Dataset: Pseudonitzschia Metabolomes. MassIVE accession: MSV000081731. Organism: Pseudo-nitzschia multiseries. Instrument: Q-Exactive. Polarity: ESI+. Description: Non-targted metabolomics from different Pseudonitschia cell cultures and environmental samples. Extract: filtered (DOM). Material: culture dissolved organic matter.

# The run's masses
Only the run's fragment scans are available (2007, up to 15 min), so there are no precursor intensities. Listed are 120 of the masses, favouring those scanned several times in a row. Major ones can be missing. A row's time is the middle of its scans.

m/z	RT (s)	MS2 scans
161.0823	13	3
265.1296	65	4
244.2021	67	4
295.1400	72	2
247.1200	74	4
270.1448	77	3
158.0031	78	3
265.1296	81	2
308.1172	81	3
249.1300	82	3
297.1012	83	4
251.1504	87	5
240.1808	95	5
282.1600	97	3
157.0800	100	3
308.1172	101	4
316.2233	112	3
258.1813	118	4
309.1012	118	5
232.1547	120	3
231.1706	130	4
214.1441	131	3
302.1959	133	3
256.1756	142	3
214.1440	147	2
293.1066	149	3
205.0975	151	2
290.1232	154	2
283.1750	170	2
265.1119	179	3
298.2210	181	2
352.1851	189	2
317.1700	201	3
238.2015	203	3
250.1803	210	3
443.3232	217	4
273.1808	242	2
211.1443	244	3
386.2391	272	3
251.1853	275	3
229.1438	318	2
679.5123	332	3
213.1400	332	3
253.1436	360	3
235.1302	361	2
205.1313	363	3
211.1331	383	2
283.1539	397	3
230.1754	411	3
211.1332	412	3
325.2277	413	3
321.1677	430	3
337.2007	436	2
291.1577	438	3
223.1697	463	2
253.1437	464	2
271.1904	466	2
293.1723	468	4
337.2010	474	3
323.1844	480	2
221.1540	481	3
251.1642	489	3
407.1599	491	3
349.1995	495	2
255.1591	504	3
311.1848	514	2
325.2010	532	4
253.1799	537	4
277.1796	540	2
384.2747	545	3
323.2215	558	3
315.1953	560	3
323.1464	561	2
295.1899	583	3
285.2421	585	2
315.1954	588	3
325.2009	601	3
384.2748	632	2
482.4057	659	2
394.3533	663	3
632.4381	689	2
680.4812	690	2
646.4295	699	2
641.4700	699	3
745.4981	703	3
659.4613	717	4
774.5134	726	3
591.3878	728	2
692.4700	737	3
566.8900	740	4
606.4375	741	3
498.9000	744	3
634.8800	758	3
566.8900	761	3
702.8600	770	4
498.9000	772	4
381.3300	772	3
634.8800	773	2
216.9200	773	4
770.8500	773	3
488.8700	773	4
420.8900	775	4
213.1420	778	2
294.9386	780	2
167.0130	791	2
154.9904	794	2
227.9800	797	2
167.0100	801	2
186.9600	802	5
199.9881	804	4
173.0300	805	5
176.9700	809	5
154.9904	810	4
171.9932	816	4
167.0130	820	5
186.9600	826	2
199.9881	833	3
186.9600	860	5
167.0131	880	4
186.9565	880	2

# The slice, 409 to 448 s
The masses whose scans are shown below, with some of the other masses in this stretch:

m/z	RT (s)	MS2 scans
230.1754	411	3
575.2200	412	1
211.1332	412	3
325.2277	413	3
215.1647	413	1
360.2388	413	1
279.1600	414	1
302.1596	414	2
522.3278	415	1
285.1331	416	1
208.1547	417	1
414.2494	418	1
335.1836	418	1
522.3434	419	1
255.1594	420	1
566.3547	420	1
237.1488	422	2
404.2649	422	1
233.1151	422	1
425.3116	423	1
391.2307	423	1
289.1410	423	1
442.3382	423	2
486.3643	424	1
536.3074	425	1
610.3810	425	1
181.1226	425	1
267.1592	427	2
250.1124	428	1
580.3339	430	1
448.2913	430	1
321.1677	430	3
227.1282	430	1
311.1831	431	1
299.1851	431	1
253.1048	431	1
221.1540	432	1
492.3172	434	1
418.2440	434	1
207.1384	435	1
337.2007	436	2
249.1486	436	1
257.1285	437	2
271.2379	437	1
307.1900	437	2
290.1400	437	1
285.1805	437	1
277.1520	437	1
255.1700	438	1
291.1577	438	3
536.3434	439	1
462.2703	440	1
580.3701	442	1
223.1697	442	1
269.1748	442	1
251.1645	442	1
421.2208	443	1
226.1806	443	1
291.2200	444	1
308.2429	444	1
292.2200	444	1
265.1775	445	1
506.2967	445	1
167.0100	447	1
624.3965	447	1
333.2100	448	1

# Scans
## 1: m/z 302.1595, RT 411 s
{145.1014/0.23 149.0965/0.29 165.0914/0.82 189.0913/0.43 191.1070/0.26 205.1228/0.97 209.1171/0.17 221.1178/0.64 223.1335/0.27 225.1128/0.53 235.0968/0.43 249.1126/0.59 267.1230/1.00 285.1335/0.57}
Composition C14H24NO6+; not identified further.
Fragment ions:
285.1335 C14H21O6+
267.1230 C14H19O5+
249.1126 C14H17O4+
235.0968 C13H15O4+
225.1128 C12H17O4+
223.1335 C13H19O3+
221.1178 C13H17O3+
209.1171 C12H17O3+
205.1228 C13H17O2+
191.1070 C12H15O2+
189.0913 C12H13O2+
165.0914 C10H13O2+
149.0965 C10H13O+
145.1014 C11H13+

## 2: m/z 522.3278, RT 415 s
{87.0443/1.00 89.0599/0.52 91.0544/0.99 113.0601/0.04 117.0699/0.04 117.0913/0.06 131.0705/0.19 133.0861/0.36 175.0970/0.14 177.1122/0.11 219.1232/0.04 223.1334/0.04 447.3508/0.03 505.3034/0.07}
Likely OCCOCCOCCOCCOCCOCCOCCOCCOCCOCc1ccccc1 (C25H44O10, [M+NH4]+). Likely class: Benzene and substituted derivatives.
Fragment ions:
223.1334 C13H19O3+ (piece *CCOCCOCCOCc1ccccc1)
177.1122 C8H17O4+ (piece *CCOCCOCCOCCO)
175.0970 C8H15O4+
133.0861 C6H13O3+ (piece *CCOCCOCCO)
131.0705 C6H11O3+
117.0913 C6H13O2+
117.0699 C9H9+
113.0601 C6H9O2+
91.0544 C7H7+ benzyl/tropylium
89.0599 C4H9O2+ (piece *CCOCCO)
87.0443 C4H7O2+
Structure candidates for C25H44O10 [M+NH4]+, most likely first:
OCCOCCOCCOCCOCCOCCOCCOCCOCCOCc1ccccc1: 0.74
none of these: 0.26

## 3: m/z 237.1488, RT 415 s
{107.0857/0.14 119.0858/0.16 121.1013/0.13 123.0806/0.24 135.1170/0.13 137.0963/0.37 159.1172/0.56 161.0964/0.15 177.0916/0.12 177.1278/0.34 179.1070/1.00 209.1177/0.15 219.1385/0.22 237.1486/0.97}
Ion C14H21O3+, likely [M+H]+ of C14H20O3; structure open.
Fragment ions:
237.1486 C14H21O3+ (precursor)
219.1385 C14H19O2+
209.1177 C12H17O3+
179.1070 C11H15O2+
177.1278 C12H17O+
177.0916 C11H13O2+
161.0964 C11H13O+
159.1172 C12H15+
137.0963 C9H13O+
135.1170 C10H15+
123.0806 C8H11O+
121.1013 C9H13+
119.0858 C9H11+
107.0857 C8H11+
Structure candidates for C14H20O3 [M+H]+, most likely first:
CC(=O)C=C(C)C12OOC(C=C1C)CC2(C)C: 0.39
CC(=O)C=C(C)C12OC1(C)C1OC1CC2(C)C: 0.07
CC(=O)C=CC12OC1(C)C1(CCC2(C)C)CO1: 0.05
none of these: 0.49

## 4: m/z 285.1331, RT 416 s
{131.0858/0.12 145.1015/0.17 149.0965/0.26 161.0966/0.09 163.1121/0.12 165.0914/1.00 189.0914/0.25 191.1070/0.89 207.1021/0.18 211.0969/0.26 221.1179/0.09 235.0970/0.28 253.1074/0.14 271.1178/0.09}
Composition C14H21O6+; not identified further.
Fragment ions:
271.1178 C13H19O6+
253.1074 C13H17O5+
235.0970 C13H15O4+
221.1179 C13H17O3+
211.0969 C11H15O4+
207.1021 C12H15O3+
191.1070 C12H15O2+
189.0914 C12H13O2+
165.0914 C10H13O2+
163.1121 C11H15O+
161.0966 C11H13O+
149.0965 C10H13O+
145.1015 C11H13+
131.0858 C10H11+

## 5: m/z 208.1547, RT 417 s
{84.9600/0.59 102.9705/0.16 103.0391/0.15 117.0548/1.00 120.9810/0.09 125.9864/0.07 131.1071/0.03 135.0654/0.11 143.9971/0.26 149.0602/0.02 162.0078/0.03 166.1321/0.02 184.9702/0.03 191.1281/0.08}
Ion C9H22NO4+, likely [M+NH4]+ of C9H18O4; structure open. Some main peaks are unassigned, so the spectrum may be mixed.

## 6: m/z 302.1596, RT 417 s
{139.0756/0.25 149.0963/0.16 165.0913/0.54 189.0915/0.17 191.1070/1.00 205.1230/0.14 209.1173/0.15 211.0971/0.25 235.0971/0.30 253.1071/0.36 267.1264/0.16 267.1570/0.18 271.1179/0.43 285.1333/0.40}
Composition C14H24NO6+; not identified further.
Fragment ions:
285.1333 C14H21O6+
271.1179 C13H19O6+
253.1071 C13H17O5+
235.0971 C13H15O4+
211.0971 C11H15O4+
209.1173 C12H17O3+
205.1230 C13H17O2+
191.1070 C12H15O2+
189.0915 C12H13O2+
165.0913 C10H13O2+
149.0963 C10H13O+
139.0756 C8H11O2+

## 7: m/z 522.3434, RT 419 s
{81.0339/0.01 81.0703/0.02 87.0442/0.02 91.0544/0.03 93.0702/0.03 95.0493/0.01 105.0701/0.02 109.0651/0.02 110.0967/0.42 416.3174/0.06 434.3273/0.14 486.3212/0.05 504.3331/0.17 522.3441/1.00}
Composition C29H48NO7+; not identified further.
Fragment ions:
522.3441 C29H48NO7+ (precursor)
504.3331 C29H46NO6+
486.3212 C29H44NO5+
434.3273 C26H44NO4+
416.3174 C26H42NO3+
110.0967 C7H12N+
109.0651 C7H9O+
93.0702 C7H9+
91.0544 C7H7+
87.0442 C4H7O2+
81.0703 C6H9+

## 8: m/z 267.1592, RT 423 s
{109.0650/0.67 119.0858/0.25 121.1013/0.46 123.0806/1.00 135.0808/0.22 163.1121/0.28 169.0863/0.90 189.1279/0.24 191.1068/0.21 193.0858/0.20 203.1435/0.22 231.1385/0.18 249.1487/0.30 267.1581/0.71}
Composition C15H23O4+; not identified further.
Fragment ions:
267.1581 C15H23O4+ (precursor)
249.1487 C15H21O3+
231.1385 C15H19O2+
203.1435 C14H19O+
193.0858 C11H13O3+
191.1068 C12H15O2+
189.1279 C13H17O+
169.0863 C9H13O3+
163.1121 C11H15O+
135.0808 C9H11O+
123.0806 C8H11O+
121.1013 C9H13+
119.0858 C9H11+
109.0650 C7H9O+

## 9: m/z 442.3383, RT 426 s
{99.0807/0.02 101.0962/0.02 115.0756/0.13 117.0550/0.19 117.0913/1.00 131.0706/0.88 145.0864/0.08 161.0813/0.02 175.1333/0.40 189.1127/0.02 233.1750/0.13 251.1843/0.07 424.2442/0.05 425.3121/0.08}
Tentatively PPG (7), CC(O)COC(C)COC(C)COC(C)COC(C)COC(C)COC(C)CO or a related isomer (C21H44O8, [M+NH4]+). Likely class: Organooxygen compounds.
Fragment ions:
425.3121 C21H45O8+
233.1750 C12H25O4+
175.1333 C9H19O3+
145.0864 C7H13O3+
131.0706 C6H11O3+
117.0913 C6H13O2+
117.0550 C5H9O3+
115.0756 C6H11O2+
Structure candidates for C21H44O8 [M+NH4]+, most likely first:
PPG (7), CC(O)COC(C)COC(C)COC(C)COC(C)COC(C)COC(C)CO: 0.41
OCCCOCCCOCCCOCCCOCCCOCCCOCCCO: 0.16
none of these: 0.43

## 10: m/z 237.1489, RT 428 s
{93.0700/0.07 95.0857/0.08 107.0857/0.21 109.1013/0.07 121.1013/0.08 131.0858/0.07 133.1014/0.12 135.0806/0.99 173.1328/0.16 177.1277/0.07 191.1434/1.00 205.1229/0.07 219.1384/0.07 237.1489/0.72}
Ion C14H21O3+, likely [M+H]+ of C14H20O3; structure open.
Fragment ions:
237.1489 C14H21O3+ (precursor)
219.1384 C14H19O2+
205.1229 C13H17O2+
191.1434 C13H19O+
177.1277 C12H17O+
173.1328 C13H17+
135.0806 C9H11O+
133.1014 C10H13+
131.0858 C10H11+
121.1013 C9H13+
109.1013 C8H13+
107.0857 C8H11+
95.0857 C7H11+
93.0700 C7H9+

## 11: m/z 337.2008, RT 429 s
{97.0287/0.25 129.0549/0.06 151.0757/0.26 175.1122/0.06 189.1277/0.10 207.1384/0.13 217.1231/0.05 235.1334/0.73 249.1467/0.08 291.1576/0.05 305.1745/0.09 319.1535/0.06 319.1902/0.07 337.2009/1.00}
Composition C19H29O5+; not identified further.
Fragment ions:
337.2009 C19H29O5+ (precursor)
319.1902 C19H27O4+
305.1745 C18H25O4+
235.1334 C14H19O3+
217.1231 C14H17O2+
207.1384 C13H19O2+
189.1277 C13H17O+
175.1122 C12H15O+
151.0757 C9H11O2+
129.0549 C6H9O3+
97.0287 C5H5O2+

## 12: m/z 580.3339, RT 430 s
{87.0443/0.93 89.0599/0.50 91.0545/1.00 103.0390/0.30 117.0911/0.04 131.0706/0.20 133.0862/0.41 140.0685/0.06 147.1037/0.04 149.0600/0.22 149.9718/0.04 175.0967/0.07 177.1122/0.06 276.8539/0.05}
Ion C27H50NO12+, likely [M+NH4]+ of C27H46O12; structure open. Likely class: Benzene and substituted derivatives.
Fragment ions:
177.1122 C8H17O4+
175.0967 C8H15O4+
149.0600 C9H9O2+
133.0862 C6H13O3+
131.0706 C6H11O3+
117.0911 C6H13O2+
103.0390 C4H7O3+
91.0545 C7H7+
89.0599 C4H9O2+
87.0443 C4H7O2+
Structure candidates for C27H46O12 [M+NH4]+, most likely first:
O=C(O)COCCOCCOCCOCCOCCOCCOCCOCCOCCOCc1ccccc1: 0.48
O=C(COCCOCCOCCOCCOCCOCCOCCOCCOCCO)OCc1ccccc1 (in silico): 0.05
none of these: 0.47

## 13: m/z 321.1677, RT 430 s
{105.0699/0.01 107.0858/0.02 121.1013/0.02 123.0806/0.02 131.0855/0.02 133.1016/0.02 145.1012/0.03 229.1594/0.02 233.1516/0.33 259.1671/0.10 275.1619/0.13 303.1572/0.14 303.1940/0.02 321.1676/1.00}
Ion C16H26NaO5+, likely [M+Na]+ of C16H26O5; structure open.
Fragment ions:
321.1676 C16H26NaO5+ (precursor)
303.1572 C16H24NaO4+
275.1619 C15H24NaO3+
259.1671 C15H24NaO2+
233.1516 C13H22NaO2+
229.1594 C16H21O+
145.1012 C11H13+
133.1016 C10H13+
131.0855 C10H11+
123.0806 C8H11O+
121.1013 C9H13+
107.0858 C8H11+
105.0699 C8H9+
Structure candidates for C16H26O5 [M+Na]+, most likely first:
CC1CCC2(C)C(C)C(O)OC3OC4(C)CCC1C32OO4: 0.13
CC1CCC2C(C)C(O)OC3OC4(C)CCC1C32COO4: 0.07
CC1CCC2C(C)C(O)OC3OC4(C)CCCC1C32OO4: 0.03
none of these: 0.77

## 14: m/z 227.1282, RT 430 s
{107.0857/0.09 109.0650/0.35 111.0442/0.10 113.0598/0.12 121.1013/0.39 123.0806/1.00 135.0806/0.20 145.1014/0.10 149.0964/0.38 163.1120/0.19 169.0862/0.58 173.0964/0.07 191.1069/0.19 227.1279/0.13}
Composition C12H19O4+; not identified further.
Fragment ions:
227.1279 C12H19O4+ (precursor)
191.1069 C12H15O2+
173.0964 C12H13O+
169.0862 C9H13O3+
163.1120 C11H15O+
149.0964 C10H13O+
145.1014 C11H13+
135.0806 C9H11O+
123.0806 C8H11O+
121.1013 C9H13+
113.0598 C6H9O2+
111.0442 C6H7O2+
109.0650 C7H9O+
107.0857 C8H11+

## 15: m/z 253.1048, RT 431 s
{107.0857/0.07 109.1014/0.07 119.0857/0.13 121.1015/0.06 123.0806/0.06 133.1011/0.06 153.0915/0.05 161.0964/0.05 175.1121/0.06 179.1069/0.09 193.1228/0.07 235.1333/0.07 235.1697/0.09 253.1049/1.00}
Best ion formula, uncertain: C11H18NaO5+. The call may need more than this one scan.
Fragment ions:
253.1049 C11H18NaO5+ (precursor)
179.1069 C11H15O2+
161.0964 C11H13O+
153.0915 C9H13O2+
133.1011 C10H13+
123.0806 C8H11O+
121.1015 C9H13+
119.0857 C9H11+
109.1014 C8H13+
107.0857 C8H11+

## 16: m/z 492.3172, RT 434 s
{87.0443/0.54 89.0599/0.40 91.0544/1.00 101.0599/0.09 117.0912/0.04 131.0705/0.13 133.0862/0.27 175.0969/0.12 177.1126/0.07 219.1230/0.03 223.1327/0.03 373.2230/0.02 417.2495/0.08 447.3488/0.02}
Ion C24H46NO9+, likely [M+NH4]+ of C24H42O9; structure open. Likely class: Benzene and substituted derivatives.
Fragment ions:
417.2495 C21H37O8+
177.1126 C8H17O4+
175.0969 C8H15O4+
133.0862 C6H13O3+
131.0705 C6H11O3+
117.0912 C6H13O2+
101.0599 C5H9O2+
91.0544 C7H7+
89.0599 C4H9O2+
87.0443 C4H7O2+

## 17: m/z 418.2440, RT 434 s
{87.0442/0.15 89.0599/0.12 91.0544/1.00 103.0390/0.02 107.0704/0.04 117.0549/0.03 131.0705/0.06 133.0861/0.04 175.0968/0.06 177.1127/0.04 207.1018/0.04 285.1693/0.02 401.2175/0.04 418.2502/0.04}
Ion C20H36NO8+, likely [M+NH4]+ of C20H32O8; structure open. Likely class: Benzene and substituted derivatives.
Fragment ions:
175.0968 C8H15O4+
133.0861 C6H13O3+
131.0705 C6H11O3+
107.0704 C4H11O3+
91.0544 C7H7+
89.0599 C4H9O2+
87.0442 C4H7O2+
Structure candidates for C20H32O8 [M+NH4]+, most likely first:
O=C(O)CCOCCOCCOCCOCCOCCOCc1ccccc1: 0.23
O=C(CCOCCOCCOCCOCCOCCO)OCc1ccccc1: 0.13
none of these: 0.64

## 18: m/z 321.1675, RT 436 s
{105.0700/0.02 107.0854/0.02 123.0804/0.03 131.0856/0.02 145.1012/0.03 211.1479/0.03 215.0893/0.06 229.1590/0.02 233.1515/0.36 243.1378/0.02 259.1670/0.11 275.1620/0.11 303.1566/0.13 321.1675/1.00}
Ion C16H26NaO5+, likely [M+Na]+ of C16H26O5; structure open.
Fragment ions:
321.1675 C16H26NaO5+ (precursor)
303.1566 C16H24NaO4+
275.1620 C15H24NaO3+
259.1670 C15H24NaO2+
243.1378 C16H19O2+
233.1515 C13H22NaO2+
229.1590 C16H21O+
215.0893 C8H16NaO5+
145.1012 C11H13+
131.0856 C10H11+
123.0804 C8H11O+
107.0854 C8H11+
105.0700 C8H9+
Structure candidates for C16H26O5 [M+Na]+, most likely first:
CC1CCC2(C)C(C)C(O)OC3OC4(C)CCC1C32OO4: 0.13
CC1CCC2C(C)C(O)OC3OC4(C)CCC1C32COO4: 0.07
CC1CCC2C(C)C(O)OC3OC4(C)CCCC1C32OO4: 0.03
none of these: 0.77

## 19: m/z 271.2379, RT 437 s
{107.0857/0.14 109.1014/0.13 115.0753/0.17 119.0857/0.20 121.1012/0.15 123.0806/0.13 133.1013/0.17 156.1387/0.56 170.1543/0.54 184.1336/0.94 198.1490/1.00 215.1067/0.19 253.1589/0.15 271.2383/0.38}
Ion C15H31N2O2+, likely [M+H]+ of C15H30N2O2; structure open.
Fragment ions:
271.2383 C15H31N2O2+ (precursor)
198.1490 C11H20NO2+
184.1336 C10H18NO2+
170.1543 C10H20NO+
156.1387 C9H18NO+
133.1013 C10H13+
123.0806 C8H11O+
121.1012 C9H13+
119.0857 C9H11+
115.0753 C6H11O2+
109.1014 C8H13+
107.0857 C8H11+

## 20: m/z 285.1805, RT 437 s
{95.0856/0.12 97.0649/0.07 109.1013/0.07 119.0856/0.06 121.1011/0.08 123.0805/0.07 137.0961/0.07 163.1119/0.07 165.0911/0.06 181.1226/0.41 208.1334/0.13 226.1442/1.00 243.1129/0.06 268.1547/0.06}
C14H25N2O4+ fits the precursor's mass; [M+H]+ of C14H24N2O4. Structure not assigned.
Fragment ions:
268.1547 C14H22NO4+
226.1442 C12H20NO3+
208.1334 C12H18NO2+
181.1226 C11H17O2+
165.0911 C10H13O2+
163.1119 C11H15O+
137.0961 C9H13O+
123.0805 C8H11O+
121.1011 C9H13+
119.0856 C9H11+
109.1013 C8H13+
97.0649 C6H9O+
95.0856 C7H11+

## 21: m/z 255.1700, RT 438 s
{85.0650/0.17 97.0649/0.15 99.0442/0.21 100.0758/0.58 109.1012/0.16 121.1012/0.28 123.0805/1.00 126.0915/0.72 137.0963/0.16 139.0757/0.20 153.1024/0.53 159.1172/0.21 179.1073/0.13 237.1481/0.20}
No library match. Formula candidates: C13H23N2O3+ 0.33. By mass alone: 153.1024 C8H13N2O+, 139.0757 C8H11O2+, 137.0963 C9H13O+, 126.0915 C7H12NO+, 123.0805 C8H11O+, 121.1012 C9H13+, 109.1012 C8H13+, 100.0758 C5H10NO+, 99.0442 C5H7O2+, 97.0649 C6H9O+, 85.0650 C5H9O+.

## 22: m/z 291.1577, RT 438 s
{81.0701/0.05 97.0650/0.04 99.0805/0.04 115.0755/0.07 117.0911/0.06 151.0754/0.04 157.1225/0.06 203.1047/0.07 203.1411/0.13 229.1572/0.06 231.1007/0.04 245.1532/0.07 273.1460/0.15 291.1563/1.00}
Ion C15H24NaO4+, likely [M+Na]+ of C15H24O4; structure open.
Fragment ions:
291.1563 C15H24NaO4+ (precursor)
273.1460 C15H22NaO3+
229.1572 C14H22NaO+
203.1411 C12H20NaO+
203.1047 C11H16NaO2+
157.1225 C9H17O2+
151.0754 C9H11O2+
117.0911 C6H13O2+
115.0755 C6H11O2+
99.0805 C6H11O+
97.0650 C6H9O+
81.0701 C6H9+

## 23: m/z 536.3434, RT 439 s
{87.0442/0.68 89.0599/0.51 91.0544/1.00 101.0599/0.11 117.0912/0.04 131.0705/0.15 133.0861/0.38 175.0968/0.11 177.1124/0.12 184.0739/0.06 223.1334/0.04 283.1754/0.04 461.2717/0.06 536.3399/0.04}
Ion C26H50NO10+, likely [M+NH4]+ of C26H46O10; structure open. Likely class: Benzene and substituted derivatives.
Fragment ions:
536.3399 C26H50NO10+ (precursor)
223.1334 C13H19O3+
177.1124 C8H17O4+
175.0968 C8H15O4+
133.0861 C6H13O3+
131.0705 C6H11O3+
117.0912 C6H13O2+
101.0599 C5H9O2+
91.0544 C7H7+
89.0599 C4H9O2+
87.0442 C4H7O2+
Structure candidates for C26H46O10 [M+NH4]+, most likely first:
OCCOCCOCCOCCOCCOCCOCCOCCOCCCOCc1ccccc1: 0.21
OCCOCCOCCOCCOCCOCCOCCOCCOCCOCCc1ccccc1: 0.05
COCCOCCOCCOCCOCCOCCOCCOCCOCCOCc1ccccc1: 0.03
none of these: 0.71

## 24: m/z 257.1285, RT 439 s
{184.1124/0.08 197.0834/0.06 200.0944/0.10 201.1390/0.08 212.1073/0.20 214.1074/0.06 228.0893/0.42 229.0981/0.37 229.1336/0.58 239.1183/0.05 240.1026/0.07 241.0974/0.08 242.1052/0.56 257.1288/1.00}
Composition C15H17N2O2+; not identified further.
Fragment ions:
257.1288 C15H17N2O2+ (precursor)
242.1052 C14H14N2O2+•
241.0974 C14H13N2O2+
240.1026 C15H14NO2+
239.1183 C15H15N2O+
229.1336 C14H17N2O+
229.0981 C13H13N2O2+
228.0893 C13H12N2O2+•
212.1073 C14H14NO+
201.1390 C13H17N2+
200.0944 C12H12N2O+•
197.0834 C13H11NO+•
184.1124 C13H14N+

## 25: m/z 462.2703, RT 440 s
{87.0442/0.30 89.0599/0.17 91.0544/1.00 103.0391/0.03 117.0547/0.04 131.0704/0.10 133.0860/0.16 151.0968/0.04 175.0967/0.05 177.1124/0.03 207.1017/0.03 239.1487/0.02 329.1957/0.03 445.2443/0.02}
Ion C22H40NO9+, likely [M+NH4]+ of C22H36O9; structure open.
Fragment ions:
175.0967 C8H15O4+
133.0860 C6H13O3+
131.0704 C6H11O3+
117.0547 C5H9O3+
91.0544 C7H7+
89.0599 C4H9O2+
87.0442 C4H7O2+
Structure candidates for C22H36O9 [M+NH4]+, most likely first:
O=C(CCOCCOCCOCCOCCOCCOCCO)OCc1ccccc1: 0.19
O=C(O)CCOCCOCCOCCOCCOCCOCCOCc1ccccc1: 0.18
COC(=O)COCCOCCOCCOCCOCCOCCOCc1ccccc1: 0.15
none of these: 0.48

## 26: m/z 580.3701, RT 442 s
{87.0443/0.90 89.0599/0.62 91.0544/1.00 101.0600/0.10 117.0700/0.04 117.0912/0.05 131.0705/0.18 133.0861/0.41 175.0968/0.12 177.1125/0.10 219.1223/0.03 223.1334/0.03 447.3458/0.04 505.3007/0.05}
Tentatively OCCOCCOCCCOCCOCCOCCOCCOCCOCCOCCOCc1ccccc1 or a related isomer (C28H50O11, [M+NH4]+). Likely class: Benzene and substituted derivatives.
Fragment ions:
505.3007 C25H45O10+
177.1125 C8H17O4+
175.0968 C8H15O4+
133.0861 C6H13O3+
131.0705 C6H11O3+
117.0912 C6H13O2+
101.0600 C5H9O2+
91.0544 C7H7+
89.0599 C4H9O2+
87.0443 C4H7O2+

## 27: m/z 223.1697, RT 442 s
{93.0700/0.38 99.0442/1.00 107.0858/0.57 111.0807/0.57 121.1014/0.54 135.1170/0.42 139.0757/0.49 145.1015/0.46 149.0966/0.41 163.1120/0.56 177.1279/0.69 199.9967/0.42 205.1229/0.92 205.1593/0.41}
Ion C14H23O2+, likely [M+H]+ of C14H22O2; structure open.
Fragment ions:
205.1593 C14H21O+
177.1279 C12H17O+
163.1120 C11H15O+
149.0966 C10H13O+
145.1015 C11H13+
139.0757 C8H11O2+
135.1170 C10H15+
121.1014 C9H13+
111.0807 C7H11O+
107.0858 C8H11+
99.0442 C5H7O2+
93.0700 C7H9+

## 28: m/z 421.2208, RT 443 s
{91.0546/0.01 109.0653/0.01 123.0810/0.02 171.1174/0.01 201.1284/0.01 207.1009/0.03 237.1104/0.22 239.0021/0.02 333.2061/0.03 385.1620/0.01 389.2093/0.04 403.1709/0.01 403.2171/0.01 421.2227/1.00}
Best ion formula, uncertain: C21H34NaO7+. This scan alone may not settle the call.
Fragment ions:
421.2227 C21H34NaO7+ (precursor)
333.2061 C20H29O4+
237.1104 C11H18NaO4+
207.1009 C12H15O3+
201.1284 C14H17O+
171.1174 C13H15+
123.0810 C8H11O+
109.0653 C7H9O+
91.0546 C7H7+

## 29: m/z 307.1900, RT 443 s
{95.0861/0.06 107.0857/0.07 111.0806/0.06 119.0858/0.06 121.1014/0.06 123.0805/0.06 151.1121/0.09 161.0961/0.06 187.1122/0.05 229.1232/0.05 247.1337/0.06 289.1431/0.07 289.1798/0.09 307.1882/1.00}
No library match. No confident formula. Precursor loses H2O to 289.1798. By mass alone: 151.1121 C10H15O+, 123.0805 C8H11O+, 121.1014 C9H13+, 119.0858 C9H11+, 111.0806 C7H11O+, 107.0857 C8H11+, 95.0861 C7H11+.

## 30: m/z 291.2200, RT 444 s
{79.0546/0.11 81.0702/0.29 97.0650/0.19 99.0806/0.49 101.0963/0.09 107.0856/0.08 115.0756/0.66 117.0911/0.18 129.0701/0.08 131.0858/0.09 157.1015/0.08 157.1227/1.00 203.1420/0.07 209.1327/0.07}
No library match. No confident formula. By mass alone: 101.0963 C6H13O+, 99.0806 C6H11O+, 81.0702 C6H9+, 79.0546 C6H7+.

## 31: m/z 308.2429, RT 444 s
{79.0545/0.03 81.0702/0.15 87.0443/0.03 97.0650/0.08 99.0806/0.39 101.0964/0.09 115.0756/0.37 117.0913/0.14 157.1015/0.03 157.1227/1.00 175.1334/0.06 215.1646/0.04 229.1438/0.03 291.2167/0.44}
Ion C15H34NO5+, likely [M+NH4]+ of C15H30O5; structure open.
Fragment ions:
291.2167 C15H31O5+
175.1334 C9H19O3+
157.1227 C9H17O2+
117.0913 C6H13O2+
115.0756 C6H11O2+
101.0964 C6H13O+
99.0806 C6H11O+
97.0650 C6H9O+
81.0702 C6H9+

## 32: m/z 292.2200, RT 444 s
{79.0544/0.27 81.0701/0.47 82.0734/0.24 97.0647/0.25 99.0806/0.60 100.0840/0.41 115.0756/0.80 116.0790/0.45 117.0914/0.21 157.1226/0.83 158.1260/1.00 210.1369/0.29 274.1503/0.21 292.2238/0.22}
Best ion formula, uncertain: C15H31O5+. The selected precursor is its M+1 isotope peak.

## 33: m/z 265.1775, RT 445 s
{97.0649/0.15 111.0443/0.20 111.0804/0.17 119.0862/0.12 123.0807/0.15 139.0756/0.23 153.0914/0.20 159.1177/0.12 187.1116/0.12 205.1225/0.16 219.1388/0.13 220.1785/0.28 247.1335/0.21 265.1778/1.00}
Best ion formula, uncertain: C14H26NaO3+. This scan alone may not settle the call.
Fragment ions:
265.1778 C14H26NaO3+ (precursor)
159.1177 C12H15+
153.0914 C9H13O2+
139.0756 C8H11O2+
123.0807 C8H11O+
119.0862 C9H11+
111.0804 C7H11O+
111.0443 C6H7O2+
97.0649 C6H9O+

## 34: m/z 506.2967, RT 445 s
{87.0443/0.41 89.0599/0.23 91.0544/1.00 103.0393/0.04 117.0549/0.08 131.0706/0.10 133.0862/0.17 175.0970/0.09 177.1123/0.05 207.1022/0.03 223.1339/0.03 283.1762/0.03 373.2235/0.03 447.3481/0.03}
Tentatively COC(=O)COCCOCCOCCOCCOCCOCCOCCOCc1ccccc1 or a related isomer (C24H40O10, [M+NH4]+).
Fragment ions:
177.1123 C8H17O4+
175.0970 C8H15O4+
133.0862 C6H13O3+
131.0706 C6H11O3+
117.0549 C5H9O3+
91.0544 C7H7+
89.0599 C4H9O2+
87.0443 C4H7O2+
Structure candidates for C24H40O10 [M+NH4]+, most likely first:
COC(=O)COCCOCCOCCOCCOCCOCCOCCOCc1ccccc1: 0.16
O=C(CCOCCOCCOCCOCCOCCOCCOCCO)OCc1ccccc1: 0.14
O=C(O)CCOCCOCCOCCOCCOCCOCCOCCOCc1ccccc1: 0.12
none of these: 0.58

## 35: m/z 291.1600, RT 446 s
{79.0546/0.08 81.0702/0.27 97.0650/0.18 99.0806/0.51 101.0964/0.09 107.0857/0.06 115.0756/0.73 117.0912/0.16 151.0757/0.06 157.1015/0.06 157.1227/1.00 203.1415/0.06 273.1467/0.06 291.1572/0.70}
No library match. Formula candidates: C17H23O4+ 0.88. If right, neutral C17H22O4, [M+H]+. Under C17H23O4+: peaks explained: 157.1227 C9H17O2+, 157.1015 C12H13+, 151.0757 C9H11O2+, 117.0912 C6H13O2+, 115.0756 C6H11O2+, 107.0857 C8H11+, 101.0964 C6H13O+, 99.0806 C6H11O+, 97.0650 C6H9O+, 81.0702 C6H9+, 79.0546 C6H7+.

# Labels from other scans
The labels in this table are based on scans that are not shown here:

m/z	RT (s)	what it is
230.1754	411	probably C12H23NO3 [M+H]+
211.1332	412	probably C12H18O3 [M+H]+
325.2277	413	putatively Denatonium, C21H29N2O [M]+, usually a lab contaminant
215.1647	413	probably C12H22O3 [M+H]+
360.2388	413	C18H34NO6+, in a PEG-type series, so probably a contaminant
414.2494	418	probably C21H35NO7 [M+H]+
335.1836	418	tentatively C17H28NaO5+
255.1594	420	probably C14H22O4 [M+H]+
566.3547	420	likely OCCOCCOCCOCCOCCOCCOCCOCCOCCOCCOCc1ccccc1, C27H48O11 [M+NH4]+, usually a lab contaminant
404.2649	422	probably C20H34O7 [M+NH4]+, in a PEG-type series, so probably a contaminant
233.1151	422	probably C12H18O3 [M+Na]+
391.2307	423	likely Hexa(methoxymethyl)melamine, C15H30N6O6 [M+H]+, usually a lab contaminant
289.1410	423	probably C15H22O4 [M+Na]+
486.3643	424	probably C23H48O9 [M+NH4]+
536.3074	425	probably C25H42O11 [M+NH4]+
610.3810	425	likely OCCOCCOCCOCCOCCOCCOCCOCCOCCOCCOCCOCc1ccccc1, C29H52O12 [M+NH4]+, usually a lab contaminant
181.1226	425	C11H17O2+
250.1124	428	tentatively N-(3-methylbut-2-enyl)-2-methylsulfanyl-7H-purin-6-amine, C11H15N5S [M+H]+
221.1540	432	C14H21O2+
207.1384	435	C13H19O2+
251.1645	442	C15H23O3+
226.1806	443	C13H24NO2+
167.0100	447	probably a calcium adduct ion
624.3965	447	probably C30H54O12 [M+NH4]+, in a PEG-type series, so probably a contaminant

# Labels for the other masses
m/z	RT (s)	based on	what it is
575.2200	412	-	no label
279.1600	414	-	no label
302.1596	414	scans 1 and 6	C14H24NO6+
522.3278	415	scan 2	likely OCCOCCOCCOCCOCCOCCOCCOCCOCCOCc1ccccc1, C25H44O10 [M+NH4]+, usually a lab contaminant
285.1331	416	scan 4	C14H21O6+
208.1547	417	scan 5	probably C9H18O4 [M+NH4]+ (the spectrum may be mixed)
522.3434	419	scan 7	C29H48NO7+
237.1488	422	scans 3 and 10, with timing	probably [M+H-H2O]+ of the molecule that gives 255.1594 (C14H22O4)
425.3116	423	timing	probably [M+H]+ of the molecule that gives 442.3382 (tentatively PPG (7) or an isomer), usually a lab contaminant
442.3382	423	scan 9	tentatively PPG (7) or an isomer, C21H44O8 [M+NH4]+, usually a lab contaminant
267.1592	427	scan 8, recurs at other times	C15H23O4+ (perhaps background, or a peak's tail)
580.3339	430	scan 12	probably C27H46O12 [M+NH4]+
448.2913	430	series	likely an ethoxylated polymer, in a series with steps of C2H4O
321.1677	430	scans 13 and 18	probably C16H26O5 [M+Na]+
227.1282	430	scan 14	C12H19O4+
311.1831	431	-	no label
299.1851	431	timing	probably [M+H]+ of the molecule that gives 321.1677 (C16H26O5)
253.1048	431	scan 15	tentatively C11H18NaO5+
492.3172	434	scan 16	probably C24H42O9 [M+NH4]+, in a PEG-type series, so probably a contaminant
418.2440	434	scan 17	probably C20H32O8 [M+NH4]+, in a PEG-type series, so probably a contaminant
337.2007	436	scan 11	C19H29O5+
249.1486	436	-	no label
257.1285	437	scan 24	C15H17N2O2+
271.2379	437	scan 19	probably C15H30N2O2 [M+H]+
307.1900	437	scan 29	no label
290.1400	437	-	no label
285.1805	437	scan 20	probably C14H24N2O4 [M+H]+
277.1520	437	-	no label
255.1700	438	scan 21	no label
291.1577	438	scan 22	probably C15H24O4 [M+Na]+
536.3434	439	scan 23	probably C26H46O10 [M+NH4]+, in a PEG-type series, so probably a contaminant
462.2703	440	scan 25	probably C22H36O9 [M+NH4]+, in a PEG-type series, so probably a contaminant
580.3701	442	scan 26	tentatively OCCOCCOCCCOCCOCCOCCOCCOCCOCCOCCOCc1ccccc1 or an isomer, C28H50O11 [M+NH4]+, usually a lab contaminant
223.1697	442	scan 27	probably C14H22O2 [M+H]+
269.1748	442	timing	probably [M+H]+ of the molecule that gives 291.1577 (C15H24O4)
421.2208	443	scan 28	tentatively C21H34NaO7+
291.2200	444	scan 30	no label
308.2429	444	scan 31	probably C15H30O5 [M+NH4]+
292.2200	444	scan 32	perhaps an isotope peak of C15H31O5+
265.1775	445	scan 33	tentatively C14H26NaO3+
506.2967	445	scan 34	tentatively COC(=O)COCCOCCOCCOCCOCCOCCOCCOCc1ccccc1 or an isomer, C24H40O10 [M+NH4]+, usually a lab contaminant
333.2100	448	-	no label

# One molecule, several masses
- At 420 s, 2 masses probably come from one molecule, C14H22O4: 255.1594 [M+H]+ and 237.1488 [M+H-H2O]+.
- At 423 s, 2 masses probably come from one molecule, tentatively PPG (7) or an isomer (C21H44O8), usually a lab contaminant: 442.3382 [M+NH4]+ and 425.3116 [M+H]+.
- At 430 s, 2 masses probably come from one molecule, C16H26O5: 321.1677 [M+Na]+ and 299.1851 [M+H]+.
- At 438 s, 2 masses probably come from one molecule, C15H24O4: 291.1577 [M+Na]+ and 269.1748 [M+H]+.